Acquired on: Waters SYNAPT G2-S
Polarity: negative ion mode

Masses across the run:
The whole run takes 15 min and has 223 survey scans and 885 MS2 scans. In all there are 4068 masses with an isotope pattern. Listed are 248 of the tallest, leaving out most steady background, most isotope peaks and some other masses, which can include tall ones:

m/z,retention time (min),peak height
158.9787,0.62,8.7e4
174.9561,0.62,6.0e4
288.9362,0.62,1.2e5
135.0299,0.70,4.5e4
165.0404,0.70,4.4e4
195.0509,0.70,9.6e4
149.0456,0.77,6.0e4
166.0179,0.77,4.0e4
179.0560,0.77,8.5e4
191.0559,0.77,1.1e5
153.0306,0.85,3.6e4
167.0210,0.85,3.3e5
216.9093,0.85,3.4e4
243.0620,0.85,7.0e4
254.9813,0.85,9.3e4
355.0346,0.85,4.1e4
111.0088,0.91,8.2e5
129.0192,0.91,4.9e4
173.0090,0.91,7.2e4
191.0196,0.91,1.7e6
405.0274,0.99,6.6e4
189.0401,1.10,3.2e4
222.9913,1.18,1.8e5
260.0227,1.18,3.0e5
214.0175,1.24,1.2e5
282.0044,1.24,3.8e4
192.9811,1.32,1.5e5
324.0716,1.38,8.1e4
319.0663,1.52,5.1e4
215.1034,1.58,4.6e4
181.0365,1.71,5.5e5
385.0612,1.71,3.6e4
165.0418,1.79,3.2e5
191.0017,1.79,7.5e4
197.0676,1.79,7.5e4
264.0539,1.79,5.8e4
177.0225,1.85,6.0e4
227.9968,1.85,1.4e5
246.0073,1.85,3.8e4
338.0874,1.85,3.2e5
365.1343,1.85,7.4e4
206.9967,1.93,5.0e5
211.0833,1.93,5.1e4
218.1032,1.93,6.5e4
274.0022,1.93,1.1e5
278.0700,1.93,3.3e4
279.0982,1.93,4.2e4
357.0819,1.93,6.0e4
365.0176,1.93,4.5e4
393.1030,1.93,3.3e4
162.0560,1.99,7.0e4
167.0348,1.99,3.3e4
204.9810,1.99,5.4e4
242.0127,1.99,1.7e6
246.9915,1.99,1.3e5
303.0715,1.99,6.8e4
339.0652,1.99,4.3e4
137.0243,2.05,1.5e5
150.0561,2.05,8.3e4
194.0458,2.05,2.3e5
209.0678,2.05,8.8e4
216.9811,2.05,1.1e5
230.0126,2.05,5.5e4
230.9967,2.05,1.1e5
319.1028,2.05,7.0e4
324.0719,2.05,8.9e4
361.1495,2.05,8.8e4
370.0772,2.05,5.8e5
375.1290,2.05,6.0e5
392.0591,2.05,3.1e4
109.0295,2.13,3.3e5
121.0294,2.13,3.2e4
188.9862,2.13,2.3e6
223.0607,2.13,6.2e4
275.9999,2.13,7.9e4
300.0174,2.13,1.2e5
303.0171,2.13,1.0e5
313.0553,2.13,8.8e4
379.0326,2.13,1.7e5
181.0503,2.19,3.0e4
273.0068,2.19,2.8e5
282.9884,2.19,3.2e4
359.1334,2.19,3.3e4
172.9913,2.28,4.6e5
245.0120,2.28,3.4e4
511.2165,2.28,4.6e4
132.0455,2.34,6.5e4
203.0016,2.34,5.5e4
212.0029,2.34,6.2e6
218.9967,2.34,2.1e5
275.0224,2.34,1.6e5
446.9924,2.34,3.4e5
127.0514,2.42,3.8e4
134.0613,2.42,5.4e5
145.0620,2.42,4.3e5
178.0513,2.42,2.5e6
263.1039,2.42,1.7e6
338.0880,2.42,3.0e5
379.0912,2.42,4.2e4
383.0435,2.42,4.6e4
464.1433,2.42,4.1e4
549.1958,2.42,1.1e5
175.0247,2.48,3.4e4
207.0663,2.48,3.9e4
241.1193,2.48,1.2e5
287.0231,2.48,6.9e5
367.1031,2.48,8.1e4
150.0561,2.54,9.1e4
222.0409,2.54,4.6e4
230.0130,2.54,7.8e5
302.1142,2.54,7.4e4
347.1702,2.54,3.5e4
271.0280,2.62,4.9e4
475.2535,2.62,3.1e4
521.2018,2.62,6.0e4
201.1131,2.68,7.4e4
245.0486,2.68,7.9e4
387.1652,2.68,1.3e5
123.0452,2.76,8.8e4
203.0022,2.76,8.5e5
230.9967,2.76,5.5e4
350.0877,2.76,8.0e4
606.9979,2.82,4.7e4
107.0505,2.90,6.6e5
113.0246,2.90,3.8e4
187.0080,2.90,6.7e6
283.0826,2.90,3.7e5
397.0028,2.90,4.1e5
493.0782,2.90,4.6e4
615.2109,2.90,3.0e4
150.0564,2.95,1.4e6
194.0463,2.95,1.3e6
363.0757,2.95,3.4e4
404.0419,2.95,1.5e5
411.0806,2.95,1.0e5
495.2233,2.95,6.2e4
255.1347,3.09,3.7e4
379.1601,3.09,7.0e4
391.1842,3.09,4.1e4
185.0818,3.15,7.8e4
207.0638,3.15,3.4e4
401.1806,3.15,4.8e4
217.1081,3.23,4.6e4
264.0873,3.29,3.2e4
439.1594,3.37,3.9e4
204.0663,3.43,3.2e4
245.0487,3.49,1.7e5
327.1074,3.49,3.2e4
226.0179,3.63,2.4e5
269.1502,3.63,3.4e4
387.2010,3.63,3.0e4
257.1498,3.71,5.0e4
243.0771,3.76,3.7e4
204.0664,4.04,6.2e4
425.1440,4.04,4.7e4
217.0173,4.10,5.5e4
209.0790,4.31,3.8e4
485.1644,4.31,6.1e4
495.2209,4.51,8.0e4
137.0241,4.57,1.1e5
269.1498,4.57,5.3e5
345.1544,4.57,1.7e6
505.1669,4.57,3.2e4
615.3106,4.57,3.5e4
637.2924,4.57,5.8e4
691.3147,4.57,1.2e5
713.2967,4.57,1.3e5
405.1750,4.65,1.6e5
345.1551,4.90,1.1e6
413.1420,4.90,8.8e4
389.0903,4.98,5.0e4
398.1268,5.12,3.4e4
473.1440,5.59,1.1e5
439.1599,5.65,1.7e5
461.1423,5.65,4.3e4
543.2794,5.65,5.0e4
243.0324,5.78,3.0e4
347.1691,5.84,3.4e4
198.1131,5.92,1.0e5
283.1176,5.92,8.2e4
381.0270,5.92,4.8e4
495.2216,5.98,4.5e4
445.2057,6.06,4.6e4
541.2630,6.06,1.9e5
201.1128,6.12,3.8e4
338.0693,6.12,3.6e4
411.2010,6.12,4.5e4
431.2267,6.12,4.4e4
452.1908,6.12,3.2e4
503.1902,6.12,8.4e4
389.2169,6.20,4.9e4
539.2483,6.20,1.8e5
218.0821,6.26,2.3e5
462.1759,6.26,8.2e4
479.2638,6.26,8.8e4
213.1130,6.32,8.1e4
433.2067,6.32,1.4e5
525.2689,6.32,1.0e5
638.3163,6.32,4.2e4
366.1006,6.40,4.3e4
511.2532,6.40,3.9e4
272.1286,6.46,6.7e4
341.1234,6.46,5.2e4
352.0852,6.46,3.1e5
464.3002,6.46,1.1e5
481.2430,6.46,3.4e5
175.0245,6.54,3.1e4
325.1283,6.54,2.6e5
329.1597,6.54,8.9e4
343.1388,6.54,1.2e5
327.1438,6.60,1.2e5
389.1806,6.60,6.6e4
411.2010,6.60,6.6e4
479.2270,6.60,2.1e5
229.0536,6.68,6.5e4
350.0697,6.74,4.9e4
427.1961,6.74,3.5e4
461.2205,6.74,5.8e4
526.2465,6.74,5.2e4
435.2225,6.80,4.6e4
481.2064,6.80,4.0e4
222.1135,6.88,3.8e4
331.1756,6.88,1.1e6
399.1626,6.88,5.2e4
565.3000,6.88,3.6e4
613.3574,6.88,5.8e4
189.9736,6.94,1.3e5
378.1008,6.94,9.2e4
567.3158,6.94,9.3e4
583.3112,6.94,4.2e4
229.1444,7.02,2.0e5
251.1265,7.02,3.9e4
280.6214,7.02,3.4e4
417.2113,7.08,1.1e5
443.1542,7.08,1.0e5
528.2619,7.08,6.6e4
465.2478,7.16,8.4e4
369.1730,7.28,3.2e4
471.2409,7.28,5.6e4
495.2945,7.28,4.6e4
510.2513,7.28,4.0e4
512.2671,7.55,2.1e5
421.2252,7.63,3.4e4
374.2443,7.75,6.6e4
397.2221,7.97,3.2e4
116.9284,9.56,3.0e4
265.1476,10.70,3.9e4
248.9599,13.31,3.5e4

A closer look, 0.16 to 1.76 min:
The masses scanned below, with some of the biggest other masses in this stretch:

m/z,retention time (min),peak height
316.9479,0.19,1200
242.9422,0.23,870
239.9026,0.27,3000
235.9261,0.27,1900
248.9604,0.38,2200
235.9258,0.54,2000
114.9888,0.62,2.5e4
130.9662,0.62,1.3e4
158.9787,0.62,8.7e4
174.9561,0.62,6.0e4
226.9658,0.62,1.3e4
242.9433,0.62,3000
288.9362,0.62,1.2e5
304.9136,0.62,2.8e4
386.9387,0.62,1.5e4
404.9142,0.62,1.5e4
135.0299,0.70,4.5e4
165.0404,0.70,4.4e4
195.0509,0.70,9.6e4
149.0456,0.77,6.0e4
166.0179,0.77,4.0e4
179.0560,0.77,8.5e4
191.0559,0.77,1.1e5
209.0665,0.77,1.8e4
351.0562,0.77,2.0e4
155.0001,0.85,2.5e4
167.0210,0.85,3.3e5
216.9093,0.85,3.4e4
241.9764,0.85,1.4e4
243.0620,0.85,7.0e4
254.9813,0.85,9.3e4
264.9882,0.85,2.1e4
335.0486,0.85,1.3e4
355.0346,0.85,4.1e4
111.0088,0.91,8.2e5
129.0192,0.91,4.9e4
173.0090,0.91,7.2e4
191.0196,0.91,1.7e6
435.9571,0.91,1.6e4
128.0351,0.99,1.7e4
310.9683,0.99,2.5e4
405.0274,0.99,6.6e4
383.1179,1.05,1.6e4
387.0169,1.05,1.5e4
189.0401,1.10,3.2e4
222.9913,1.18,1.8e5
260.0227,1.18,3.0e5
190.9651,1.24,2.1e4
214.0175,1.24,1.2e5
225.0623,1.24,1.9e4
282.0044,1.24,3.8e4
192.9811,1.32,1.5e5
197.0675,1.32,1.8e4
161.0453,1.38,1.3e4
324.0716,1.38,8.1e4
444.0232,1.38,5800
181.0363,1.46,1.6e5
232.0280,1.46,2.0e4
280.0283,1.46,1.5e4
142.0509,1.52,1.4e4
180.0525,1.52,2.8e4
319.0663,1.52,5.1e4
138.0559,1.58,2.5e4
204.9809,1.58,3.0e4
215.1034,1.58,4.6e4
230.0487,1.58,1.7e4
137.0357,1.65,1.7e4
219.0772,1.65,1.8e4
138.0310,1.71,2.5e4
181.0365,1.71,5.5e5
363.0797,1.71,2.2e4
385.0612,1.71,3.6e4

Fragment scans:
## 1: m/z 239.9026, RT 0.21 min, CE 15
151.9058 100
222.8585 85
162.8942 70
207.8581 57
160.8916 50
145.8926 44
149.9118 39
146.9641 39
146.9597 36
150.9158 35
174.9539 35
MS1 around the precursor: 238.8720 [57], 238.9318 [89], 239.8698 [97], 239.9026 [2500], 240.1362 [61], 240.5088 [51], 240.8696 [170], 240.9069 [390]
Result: Reads as inorganic or metal-containing ion. A better scan would help confirm this. Estimated probability 0.78.

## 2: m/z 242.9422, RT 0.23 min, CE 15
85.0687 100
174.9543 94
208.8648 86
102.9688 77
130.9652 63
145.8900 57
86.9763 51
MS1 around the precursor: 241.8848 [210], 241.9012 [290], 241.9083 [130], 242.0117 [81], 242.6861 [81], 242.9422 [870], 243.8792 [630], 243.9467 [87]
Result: Reads as inorganic or metal-containing ion. A better scan would help confirm this. Estimated probability 0.78.

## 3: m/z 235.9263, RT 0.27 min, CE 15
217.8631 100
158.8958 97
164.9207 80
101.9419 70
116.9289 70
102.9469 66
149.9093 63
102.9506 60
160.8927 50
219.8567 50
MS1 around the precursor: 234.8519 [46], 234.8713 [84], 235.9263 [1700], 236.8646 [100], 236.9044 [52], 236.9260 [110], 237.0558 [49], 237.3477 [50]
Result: Reads as inorganic or metal-containing ion. A better scan would help confirm this. Estimated probability 0.78.

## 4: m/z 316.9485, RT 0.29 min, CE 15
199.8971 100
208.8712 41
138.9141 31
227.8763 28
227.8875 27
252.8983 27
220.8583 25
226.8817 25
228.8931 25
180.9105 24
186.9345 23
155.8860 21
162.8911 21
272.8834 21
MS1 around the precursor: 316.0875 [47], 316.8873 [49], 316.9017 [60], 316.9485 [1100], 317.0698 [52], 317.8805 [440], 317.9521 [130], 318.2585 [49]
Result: Reads as inorganic or metal-containing ion. A better scan would help confirm this. Estimated probability 0.78.

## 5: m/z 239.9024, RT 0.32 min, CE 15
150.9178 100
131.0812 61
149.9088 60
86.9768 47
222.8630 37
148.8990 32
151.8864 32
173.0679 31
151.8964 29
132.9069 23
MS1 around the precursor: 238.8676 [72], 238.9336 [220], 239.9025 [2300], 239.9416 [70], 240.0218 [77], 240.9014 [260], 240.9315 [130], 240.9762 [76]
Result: Reads as inorganic or metal-containing ion. A better scan would help confirm this. Estimated probability 0.78.

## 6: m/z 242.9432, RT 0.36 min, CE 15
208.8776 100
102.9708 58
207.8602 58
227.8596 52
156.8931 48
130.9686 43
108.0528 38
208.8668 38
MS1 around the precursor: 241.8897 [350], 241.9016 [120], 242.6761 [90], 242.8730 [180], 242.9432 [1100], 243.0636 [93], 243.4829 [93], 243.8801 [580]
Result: Reads as inorganic or metal-containing ion. A better scan would help confirm this. Estimated probability 0.78.

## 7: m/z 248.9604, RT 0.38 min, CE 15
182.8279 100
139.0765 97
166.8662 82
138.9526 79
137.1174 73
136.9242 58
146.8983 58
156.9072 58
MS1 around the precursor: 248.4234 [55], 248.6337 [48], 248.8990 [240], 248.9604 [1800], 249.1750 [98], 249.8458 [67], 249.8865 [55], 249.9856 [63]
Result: Reads as inorganic or metal-containing ion. A better scan would help confirm this. Estimated probability 0.78.

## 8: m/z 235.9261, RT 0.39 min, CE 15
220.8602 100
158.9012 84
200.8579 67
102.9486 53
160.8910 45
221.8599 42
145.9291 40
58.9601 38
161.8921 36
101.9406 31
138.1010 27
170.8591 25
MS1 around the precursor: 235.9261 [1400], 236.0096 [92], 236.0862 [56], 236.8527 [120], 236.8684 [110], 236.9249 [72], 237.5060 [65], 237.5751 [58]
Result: Reads as inorganic or metal-containing ion. A better scan would help confirm this. Estimated probability 0.78.

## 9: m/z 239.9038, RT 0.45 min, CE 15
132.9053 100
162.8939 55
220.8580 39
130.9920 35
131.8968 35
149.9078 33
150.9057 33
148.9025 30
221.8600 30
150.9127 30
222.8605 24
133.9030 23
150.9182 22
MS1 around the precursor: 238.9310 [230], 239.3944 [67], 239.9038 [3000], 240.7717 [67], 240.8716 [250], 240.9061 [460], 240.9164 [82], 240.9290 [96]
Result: Reads as inorganic or metal-containing ion. Estimated probability 0.80.

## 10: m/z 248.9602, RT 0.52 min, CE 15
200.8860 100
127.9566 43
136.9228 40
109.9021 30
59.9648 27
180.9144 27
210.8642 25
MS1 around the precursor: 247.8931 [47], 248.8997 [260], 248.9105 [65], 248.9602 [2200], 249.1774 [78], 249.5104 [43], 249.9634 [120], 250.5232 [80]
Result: Reads as inorganic or metal-containing ion. A better scan would help confirm this. Estimated probability 0.78.

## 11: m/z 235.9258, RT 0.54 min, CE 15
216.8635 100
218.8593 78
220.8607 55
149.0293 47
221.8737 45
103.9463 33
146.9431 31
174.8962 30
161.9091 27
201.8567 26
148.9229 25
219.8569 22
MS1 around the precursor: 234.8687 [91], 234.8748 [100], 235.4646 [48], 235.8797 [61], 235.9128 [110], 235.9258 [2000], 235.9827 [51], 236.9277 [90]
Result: Reads as inorganic or metal-containing ion. A better scan would help confirm this. Estimated probability 0.78.

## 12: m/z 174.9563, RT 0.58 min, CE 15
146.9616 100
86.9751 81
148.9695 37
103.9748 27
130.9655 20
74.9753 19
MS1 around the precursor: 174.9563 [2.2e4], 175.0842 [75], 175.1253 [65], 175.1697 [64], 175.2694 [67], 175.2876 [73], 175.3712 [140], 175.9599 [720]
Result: Tentative composition CH5O6P2-. Much of the strong signal is not assigned to this ion.

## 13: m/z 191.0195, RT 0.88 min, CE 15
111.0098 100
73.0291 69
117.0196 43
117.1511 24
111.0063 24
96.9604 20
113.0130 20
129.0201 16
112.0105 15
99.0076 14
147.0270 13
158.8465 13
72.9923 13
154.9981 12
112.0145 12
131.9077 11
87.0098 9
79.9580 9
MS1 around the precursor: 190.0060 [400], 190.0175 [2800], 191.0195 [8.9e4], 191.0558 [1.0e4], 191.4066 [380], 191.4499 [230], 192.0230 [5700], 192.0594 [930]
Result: C6H7O7-; most likely C6H8O7 as [M-H]-. No structure assigned. Estimated probability 0.80.
Annotated peaks: 129.0201 C5H5O4- (loss of CH2O3); 117.0196 C4H5O4- (loss of C2H2O3); 111.0098 C5H3O3- (loss of CH4O4); 99.0076 C4H3O3- (loss of C2H4O4); 87.0098 C3H3O3- (loss of C3H4O4); 73.0291 C3H5O2- (loss of C3H2O5); 72.9923 C2HO3- (loss of C4H6O4)
Ranked candidates for C6H8O7 [M-H]-: 0.30 Isocitric acid, O=C(O)CC(C(=O)O)C(O)C(=O)O; 0.14 O=C(O)C(=O)C(=O)C(O)C(O)CO; 0.56 not listed

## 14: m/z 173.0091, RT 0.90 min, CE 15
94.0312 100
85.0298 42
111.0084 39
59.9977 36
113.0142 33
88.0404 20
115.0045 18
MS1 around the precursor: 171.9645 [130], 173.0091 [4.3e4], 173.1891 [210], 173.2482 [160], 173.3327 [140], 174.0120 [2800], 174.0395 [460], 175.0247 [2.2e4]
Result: Tentative composition C6H5O6-. Much of the strong signal is not assigned to this ion.

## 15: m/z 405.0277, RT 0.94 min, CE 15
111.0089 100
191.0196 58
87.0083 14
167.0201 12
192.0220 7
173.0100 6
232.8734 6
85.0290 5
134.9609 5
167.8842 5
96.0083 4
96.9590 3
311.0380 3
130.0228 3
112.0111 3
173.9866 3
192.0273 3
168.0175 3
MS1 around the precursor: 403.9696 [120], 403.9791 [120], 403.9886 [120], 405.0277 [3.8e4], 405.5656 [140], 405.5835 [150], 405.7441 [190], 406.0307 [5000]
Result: Formula candidates: C12H14N4O8PS- 0.14. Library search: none.

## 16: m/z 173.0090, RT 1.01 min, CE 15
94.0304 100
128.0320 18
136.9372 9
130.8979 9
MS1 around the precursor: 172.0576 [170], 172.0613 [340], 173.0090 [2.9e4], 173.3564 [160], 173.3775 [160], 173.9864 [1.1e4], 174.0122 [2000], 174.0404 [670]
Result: Tentative composition C6H5O6-. A better scan would help confirm this. Much of the strong signal is not assigned to this ion.

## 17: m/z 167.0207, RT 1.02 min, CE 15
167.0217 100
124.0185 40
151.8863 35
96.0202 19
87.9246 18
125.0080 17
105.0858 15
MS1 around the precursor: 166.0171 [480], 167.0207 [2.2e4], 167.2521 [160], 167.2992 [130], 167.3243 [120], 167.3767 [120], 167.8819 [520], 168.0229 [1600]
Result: Tentative composition C5H3N4O3-. Much of the strong signal is not assigned to this ion.

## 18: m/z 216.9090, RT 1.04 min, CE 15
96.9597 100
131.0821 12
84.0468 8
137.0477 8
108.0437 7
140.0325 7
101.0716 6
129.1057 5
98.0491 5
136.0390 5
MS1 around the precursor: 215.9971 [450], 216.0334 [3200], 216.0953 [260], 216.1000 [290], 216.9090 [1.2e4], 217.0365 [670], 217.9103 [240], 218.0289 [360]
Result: Reads as inorganic or metal-containing ion. A better scan would help confirm this. Estimated probability 0.78.

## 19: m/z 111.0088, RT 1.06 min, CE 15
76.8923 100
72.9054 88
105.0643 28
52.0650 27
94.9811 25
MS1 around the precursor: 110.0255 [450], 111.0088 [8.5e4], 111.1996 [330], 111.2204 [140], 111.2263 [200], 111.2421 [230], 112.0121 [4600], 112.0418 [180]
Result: Appears at about the same time as scan 13, whose fragments include this mass, so it may be a piece broken off in the ion source. From this scan alone: Composition C5H3O3-; not identified further. Possibly formed in the source. Much of the strong signal is not assigned to this ion.

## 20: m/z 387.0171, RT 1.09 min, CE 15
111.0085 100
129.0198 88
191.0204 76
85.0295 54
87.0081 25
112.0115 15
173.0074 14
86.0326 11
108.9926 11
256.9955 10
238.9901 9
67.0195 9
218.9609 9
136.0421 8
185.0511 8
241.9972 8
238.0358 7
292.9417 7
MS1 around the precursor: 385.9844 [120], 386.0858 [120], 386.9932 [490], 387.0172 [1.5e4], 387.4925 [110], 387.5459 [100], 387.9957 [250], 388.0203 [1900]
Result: No formula scored well. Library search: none.

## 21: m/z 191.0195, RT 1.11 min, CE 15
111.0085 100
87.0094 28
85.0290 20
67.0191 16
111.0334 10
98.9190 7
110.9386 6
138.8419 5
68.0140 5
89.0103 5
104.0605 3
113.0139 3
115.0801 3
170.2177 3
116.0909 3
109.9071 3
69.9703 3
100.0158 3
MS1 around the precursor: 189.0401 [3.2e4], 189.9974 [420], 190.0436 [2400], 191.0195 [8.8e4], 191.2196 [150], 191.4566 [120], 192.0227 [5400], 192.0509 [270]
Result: [M-H]- of C6H8O7, probably Citric acid, O=C(O)CC(O)(CC(=O)O)C(=O)O. Estimated probability 0.83. Class: Carboxylic acids and derivatives.
Annotated peaks: 111.0085 C5H3O3- (loss of CH4O4); 87.0094 C3H3O3- (loss of C3H4O4); 85.0290 C4H5O2- (loss of C2H2O5); 67.0191 C4H3O- (loss of C2H4O6)
Ranked candidates for C6H8O7 [M-H]-: 0.83 Citric acid, O=C(O)CC(O)(CC(=O)O)C(=O)O; 0.04 2-(dioxiran-3-ylmethyl)-2-hydroxybutanedioic acid, O=C(O)CC(O)(CC1OO1)C(=O)O; 0.13 not listed

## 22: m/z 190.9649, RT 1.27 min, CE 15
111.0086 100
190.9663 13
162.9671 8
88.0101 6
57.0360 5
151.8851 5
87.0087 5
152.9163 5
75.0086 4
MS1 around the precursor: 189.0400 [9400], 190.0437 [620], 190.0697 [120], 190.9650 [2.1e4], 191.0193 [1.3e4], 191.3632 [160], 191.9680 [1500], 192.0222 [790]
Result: Mass differences fit SO3 to 111.0086. Formula candidates: C5H3O6S- 0.88. The first would be C5H4O6S as [M-H]-. Under C5H3O6S-: peaks explained: 111.0086 C5H3O3-, 87.0087 C3H3O3-. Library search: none.

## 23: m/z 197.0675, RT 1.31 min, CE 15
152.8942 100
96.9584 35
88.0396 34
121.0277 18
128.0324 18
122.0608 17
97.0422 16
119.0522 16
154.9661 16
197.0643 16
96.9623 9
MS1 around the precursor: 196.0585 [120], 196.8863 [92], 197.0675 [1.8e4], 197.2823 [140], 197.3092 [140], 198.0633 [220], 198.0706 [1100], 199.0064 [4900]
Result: No formula scored well. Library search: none.

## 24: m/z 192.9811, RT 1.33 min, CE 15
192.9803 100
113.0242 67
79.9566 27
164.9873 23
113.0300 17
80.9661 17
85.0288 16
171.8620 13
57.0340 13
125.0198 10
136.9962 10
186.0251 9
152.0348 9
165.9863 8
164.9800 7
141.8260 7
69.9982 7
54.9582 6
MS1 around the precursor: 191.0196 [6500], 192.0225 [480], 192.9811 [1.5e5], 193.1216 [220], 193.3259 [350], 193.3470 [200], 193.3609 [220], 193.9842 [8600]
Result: Composition C5H5O6S-; not identified further. Estimated probability 0.91.
Annotated peaks: 192.9803 precursor; 164.9873 C4H5O5S- (loss of CO); 113.0242 C5H5O3- (loss of SO3); 85.0288 C4H5O2- (loss of CO4S); 80.9661 HO3S- (loss of C5H4O3); 57.0340 C3H5O- (loss of C2O5S)

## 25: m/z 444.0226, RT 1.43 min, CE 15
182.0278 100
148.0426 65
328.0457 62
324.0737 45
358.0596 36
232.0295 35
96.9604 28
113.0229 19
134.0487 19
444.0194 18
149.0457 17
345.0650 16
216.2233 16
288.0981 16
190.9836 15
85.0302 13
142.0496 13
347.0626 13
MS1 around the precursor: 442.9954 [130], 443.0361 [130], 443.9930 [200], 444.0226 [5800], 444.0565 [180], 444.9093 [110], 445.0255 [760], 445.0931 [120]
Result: No formula scored well. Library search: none.

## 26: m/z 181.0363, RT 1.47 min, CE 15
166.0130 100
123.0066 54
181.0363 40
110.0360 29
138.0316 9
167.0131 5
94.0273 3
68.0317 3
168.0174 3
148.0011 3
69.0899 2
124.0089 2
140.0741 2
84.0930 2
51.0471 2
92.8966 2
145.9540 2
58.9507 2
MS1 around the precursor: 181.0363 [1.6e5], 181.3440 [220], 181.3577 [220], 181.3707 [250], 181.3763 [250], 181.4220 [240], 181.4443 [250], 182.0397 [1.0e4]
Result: C6H5N4O3-; most likely C6H6N4O3 as [M-H]-. No structure assigned. Estimated probability 0.97. Class: Imidazopyrimidines.
Annotated peaks: 181.0363 precursor; 138.0316 C5H4N3O2- (loss of HNCO); 110.0360 C4H4N3O- (loss of C2HNO2)
Ranked candidates for C6H6N4O3 [M-H]-: 0.20 7-Methyluric acid, Cn1c(=O)[nH]c2[nH]c(=O)[nH]c(=O)c21; 0.12 9-Methyluric acid, Cn1c(=O)[nH]c2c(=O)[nH]c(=O)[nH]c21; 0.09 5-methyl-3,7-dihydropurine-2,6,8-trione, CC12NC(=O)N=C1NC(=O)NC2=O; 0.06 3-hydroxy-9-methylpurine-2,6-dione, Cn1cnc2c(=O)[nH]c(=O)n(O)c21; 0.06 3-methyluric acid, Cn1c(=O)[nH]c(=O)c2[nH]c(=O)[nH]c21; 0.47 not listed

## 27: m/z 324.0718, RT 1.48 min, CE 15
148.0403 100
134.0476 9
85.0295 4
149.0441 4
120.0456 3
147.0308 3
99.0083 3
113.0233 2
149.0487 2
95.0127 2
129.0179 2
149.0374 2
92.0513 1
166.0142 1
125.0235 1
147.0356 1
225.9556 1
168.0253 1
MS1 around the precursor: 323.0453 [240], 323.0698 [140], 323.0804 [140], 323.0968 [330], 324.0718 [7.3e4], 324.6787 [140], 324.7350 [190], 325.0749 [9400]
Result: C14H14NO8-; most likely C14H15NO8 as [M-H]-. No structure assigned. Estimated probability 0.74.
Annotated peaks: 148.0403 C8H6NO2- (loss of C6H8O6); 85.0295 C4H5O2-

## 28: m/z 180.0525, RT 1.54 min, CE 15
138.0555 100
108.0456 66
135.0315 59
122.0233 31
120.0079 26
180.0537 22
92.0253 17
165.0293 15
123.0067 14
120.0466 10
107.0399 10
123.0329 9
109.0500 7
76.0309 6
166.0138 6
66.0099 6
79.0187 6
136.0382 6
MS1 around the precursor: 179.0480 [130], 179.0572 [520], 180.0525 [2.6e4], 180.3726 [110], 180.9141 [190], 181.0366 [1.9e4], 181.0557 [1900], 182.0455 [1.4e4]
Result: Composition C6H6N5O2-; not identified further. Estimated probability 0.97. Class: Imidazopyrimidines.
Annotated peaks: 180.0537 precursor; 135.0315 C5H3N4O- (loss of CH3NO); 92.0253 C4H2N3- (loss of C2H4N2O2)

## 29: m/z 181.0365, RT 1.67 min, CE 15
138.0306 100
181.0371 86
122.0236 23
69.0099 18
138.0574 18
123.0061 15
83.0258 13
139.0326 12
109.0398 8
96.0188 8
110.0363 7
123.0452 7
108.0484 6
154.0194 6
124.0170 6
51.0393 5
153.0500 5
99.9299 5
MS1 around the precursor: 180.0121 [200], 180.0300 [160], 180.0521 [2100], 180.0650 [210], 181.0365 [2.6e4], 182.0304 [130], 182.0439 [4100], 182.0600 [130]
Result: [M-H]- of C6H6N4O3. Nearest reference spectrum 1-methyluric acid, Cn1c(O)nc2[nH]c(O)nc2c1=O; the fit is partial, so an isomer is as likely. Compound class: Organoheterocyclic compounds / Imidazopyrimidines.
Annotated peaks: 181.0371 precursor; 138.0306 C5H4N3O2- (loss of HNCO); 110.0363 C4H4N3O- (loss of C2HNO2); 83.0258 C3H3N2O- (loss of C3H2N2O2); 69.0099 C2HN2O- (loss of C4H4N2O2)

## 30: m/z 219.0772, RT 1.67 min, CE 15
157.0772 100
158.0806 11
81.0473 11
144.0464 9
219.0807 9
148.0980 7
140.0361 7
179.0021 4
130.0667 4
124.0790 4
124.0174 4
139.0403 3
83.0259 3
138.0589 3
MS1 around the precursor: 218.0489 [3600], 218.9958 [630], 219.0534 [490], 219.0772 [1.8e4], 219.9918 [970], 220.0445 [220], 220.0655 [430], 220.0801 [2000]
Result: C11H11N2O3-; most likely C11H12N2O3 as [M-H]-. No structure assigned. Estimated probability 0.93.
Annotated peaks: 157.0772 C10H9N2- (loss of CH2O3); 144.0464 C9H6NO- (loss of C2H5NO2); 140.0361 C6H6NO3- (loss of C5H5N); 130.0667 C9H8N- (loss of C2H3NO3); 81.0473 C4H5N2- (loss of C7H6O3)
Ranked candidates for C11H12N2O3 [M-H]-: 0.29 O=C(O)C1CC2(O)c3ccccc3NC2N1; 0.20 Oxindolylalanine, NC(CC1C(=O)Nc2ccccc21)C(=O)O; 0.06 O=C(O)C1CC2c3ccccc3NOC2N1; 0.45 not listed

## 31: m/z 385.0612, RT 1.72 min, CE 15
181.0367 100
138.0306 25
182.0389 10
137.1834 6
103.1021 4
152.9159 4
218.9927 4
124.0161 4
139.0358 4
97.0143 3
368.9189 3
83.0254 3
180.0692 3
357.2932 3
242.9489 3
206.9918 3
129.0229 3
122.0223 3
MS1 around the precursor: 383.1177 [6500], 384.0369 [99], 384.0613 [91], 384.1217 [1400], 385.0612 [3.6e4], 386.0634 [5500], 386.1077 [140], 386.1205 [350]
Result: Elutes with scan 29, and the two masses fit one molecule, C6H6N4O3, as [M-H]- there and [2M+Na-2H]- here. That would make the ion C12H10N8NaO6-.
Annotated peaks: 181.0367 C6H5N4O3-; 138.0306 C5H4N3O2-

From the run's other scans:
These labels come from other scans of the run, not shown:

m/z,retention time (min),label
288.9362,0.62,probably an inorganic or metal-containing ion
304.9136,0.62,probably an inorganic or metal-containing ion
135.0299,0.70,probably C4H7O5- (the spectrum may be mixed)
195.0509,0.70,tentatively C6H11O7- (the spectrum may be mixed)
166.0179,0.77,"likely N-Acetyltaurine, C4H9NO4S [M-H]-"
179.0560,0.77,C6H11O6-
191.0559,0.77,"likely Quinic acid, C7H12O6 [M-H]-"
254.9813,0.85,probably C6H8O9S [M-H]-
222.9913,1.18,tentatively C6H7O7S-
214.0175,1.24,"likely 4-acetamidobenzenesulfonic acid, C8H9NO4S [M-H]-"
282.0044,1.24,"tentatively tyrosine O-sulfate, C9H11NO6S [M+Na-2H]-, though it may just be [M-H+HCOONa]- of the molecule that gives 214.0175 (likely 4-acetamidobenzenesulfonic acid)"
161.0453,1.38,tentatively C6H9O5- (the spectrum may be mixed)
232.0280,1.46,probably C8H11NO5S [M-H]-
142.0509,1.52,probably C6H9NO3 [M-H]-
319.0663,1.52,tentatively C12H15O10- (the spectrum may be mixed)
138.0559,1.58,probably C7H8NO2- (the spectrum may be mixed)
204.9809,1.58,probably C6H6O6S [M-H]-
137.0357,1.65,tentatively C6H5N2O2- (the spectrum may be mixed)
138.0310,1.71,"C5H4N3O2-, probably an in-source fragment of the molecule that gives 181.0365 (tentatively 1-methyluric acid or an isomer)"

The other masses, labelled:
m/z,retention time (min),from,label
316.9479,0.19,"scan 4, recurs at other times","probably an inorganic or metal-containing ion (perhaps background, or a peak's tail)"
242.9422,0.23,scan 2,probably an inorganic or metal-containing ion
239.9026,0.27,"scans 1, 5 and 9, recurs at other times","probably an inorganic or metal-containing ion (perhaps background, or a peak's tail)"
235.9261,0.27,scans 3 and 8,probably an inorganic or metal-containing ion
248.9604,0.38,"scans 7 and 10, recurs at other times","probably an inorganic or metal-containing ion (perhaps background, or a peak's tail)"
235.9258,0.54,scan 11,probably an inorganic or metal-containing ion
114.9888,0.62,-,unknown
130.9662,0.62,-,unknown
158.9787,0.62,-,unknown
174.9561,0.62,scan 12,tentatively CH5O6P2- (the spectrum may be mixed)
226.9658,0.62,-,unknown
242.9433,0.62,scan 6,probably an inorganic or metal-containing ion
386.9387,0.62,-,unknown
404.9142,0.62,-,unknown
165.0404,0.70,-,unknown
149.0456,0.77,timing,probably [M-H]- of the molecule that gives 195.0509 (tentatively C5H10O5)
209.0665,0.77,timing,probably [M+CH3COO]- of the molecule that gives 195.0509 (tentatively C5H10O5)
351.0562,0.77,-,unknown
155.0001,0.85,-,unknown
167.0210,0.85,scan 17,tentatively C5H3N4O3- (the spectrum may be mixed)
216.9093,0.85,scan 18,probably an inorganic or metal-containing ion
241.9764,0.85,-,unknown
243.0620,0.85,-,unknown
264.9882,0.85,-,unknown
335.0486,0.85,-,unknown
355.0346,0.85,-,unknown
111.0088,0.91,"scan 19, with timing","C5H3O3-, probably an in-source fragment of the molecule that gives 191.0196 (likely Citric acid)"
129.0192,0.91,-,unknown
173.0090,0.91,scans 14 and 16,tentatively C6H5O6- (the spectrum may be mixed)
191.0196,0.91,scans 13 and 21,"likely Citric acid, C6H8O7 [M-H]-"
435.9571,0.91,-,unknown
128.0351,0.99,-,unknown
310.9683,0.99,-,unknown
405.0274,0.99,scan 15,unknown
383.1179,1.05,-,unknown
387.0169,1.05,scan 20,unknown
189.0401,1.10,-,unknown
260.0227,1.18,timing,probably [M+HCOO]- of the molecule that gives 214.0175 (likely 4-acetamidobenzenesulfonic acid)
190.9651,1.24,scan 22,unknown
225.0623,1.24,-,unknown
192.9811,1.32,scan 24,C5H5O6S-
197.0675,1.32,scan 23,unknown
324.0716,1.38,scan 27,probably C14H15NO8 [M-H]-
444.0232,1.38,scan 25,unknown
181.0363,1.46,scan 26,probably C6H6N4O3 [M-H]-
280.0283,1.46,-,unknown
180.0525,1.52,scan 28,C6H6N5O2-
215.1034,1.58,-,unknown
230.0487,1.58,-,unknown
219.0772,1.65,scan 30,probably C11H12N2O3 [M-H]-
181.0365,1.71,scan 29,"tentatively 1-methyluric acid or an isomer, C6H6N4O3 [M-H]-"
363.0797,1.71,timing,probably [2M-H]- of the molecule that gives 181.0365 (tentatively 1-methyluric acid or an isomer)
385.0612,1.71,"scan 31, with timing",probably [2M+Na-2H]- of the molecule that gives 181.0365 (tentatively 1-methyluric acid or an isomer)

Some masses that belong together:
- At 0.70 min, 3 masses probably come from one molecule, C5H10O5: 195.0509 [M+HCOO]-, 149.0456 [M-H]- and 209.0665 [M+CH3COO]-.
- At 0.91 min, 2 masses probably come from one molecule, likely Citric acid (C6H8O7): 191.0196 [M-H]- and 111.0088 fragment.
- At 1.24 min, 2 masses probably come from one molecule, likely 4-acetamidobenzenesulfonic acid (C8H9NO4S): 214.0175 [M-H]- and 260.0227 [M+HCOO]-.
- At 1.71 min, 4 masses probably come from one molecule, tentatively 1-methyluric acid or an isomer (C6H6N4O3): 181.0365 [M-H]-, 363.0797 [2M-H]-, 385.0612 [2M+Na-2H]- and 138.0310 fragment.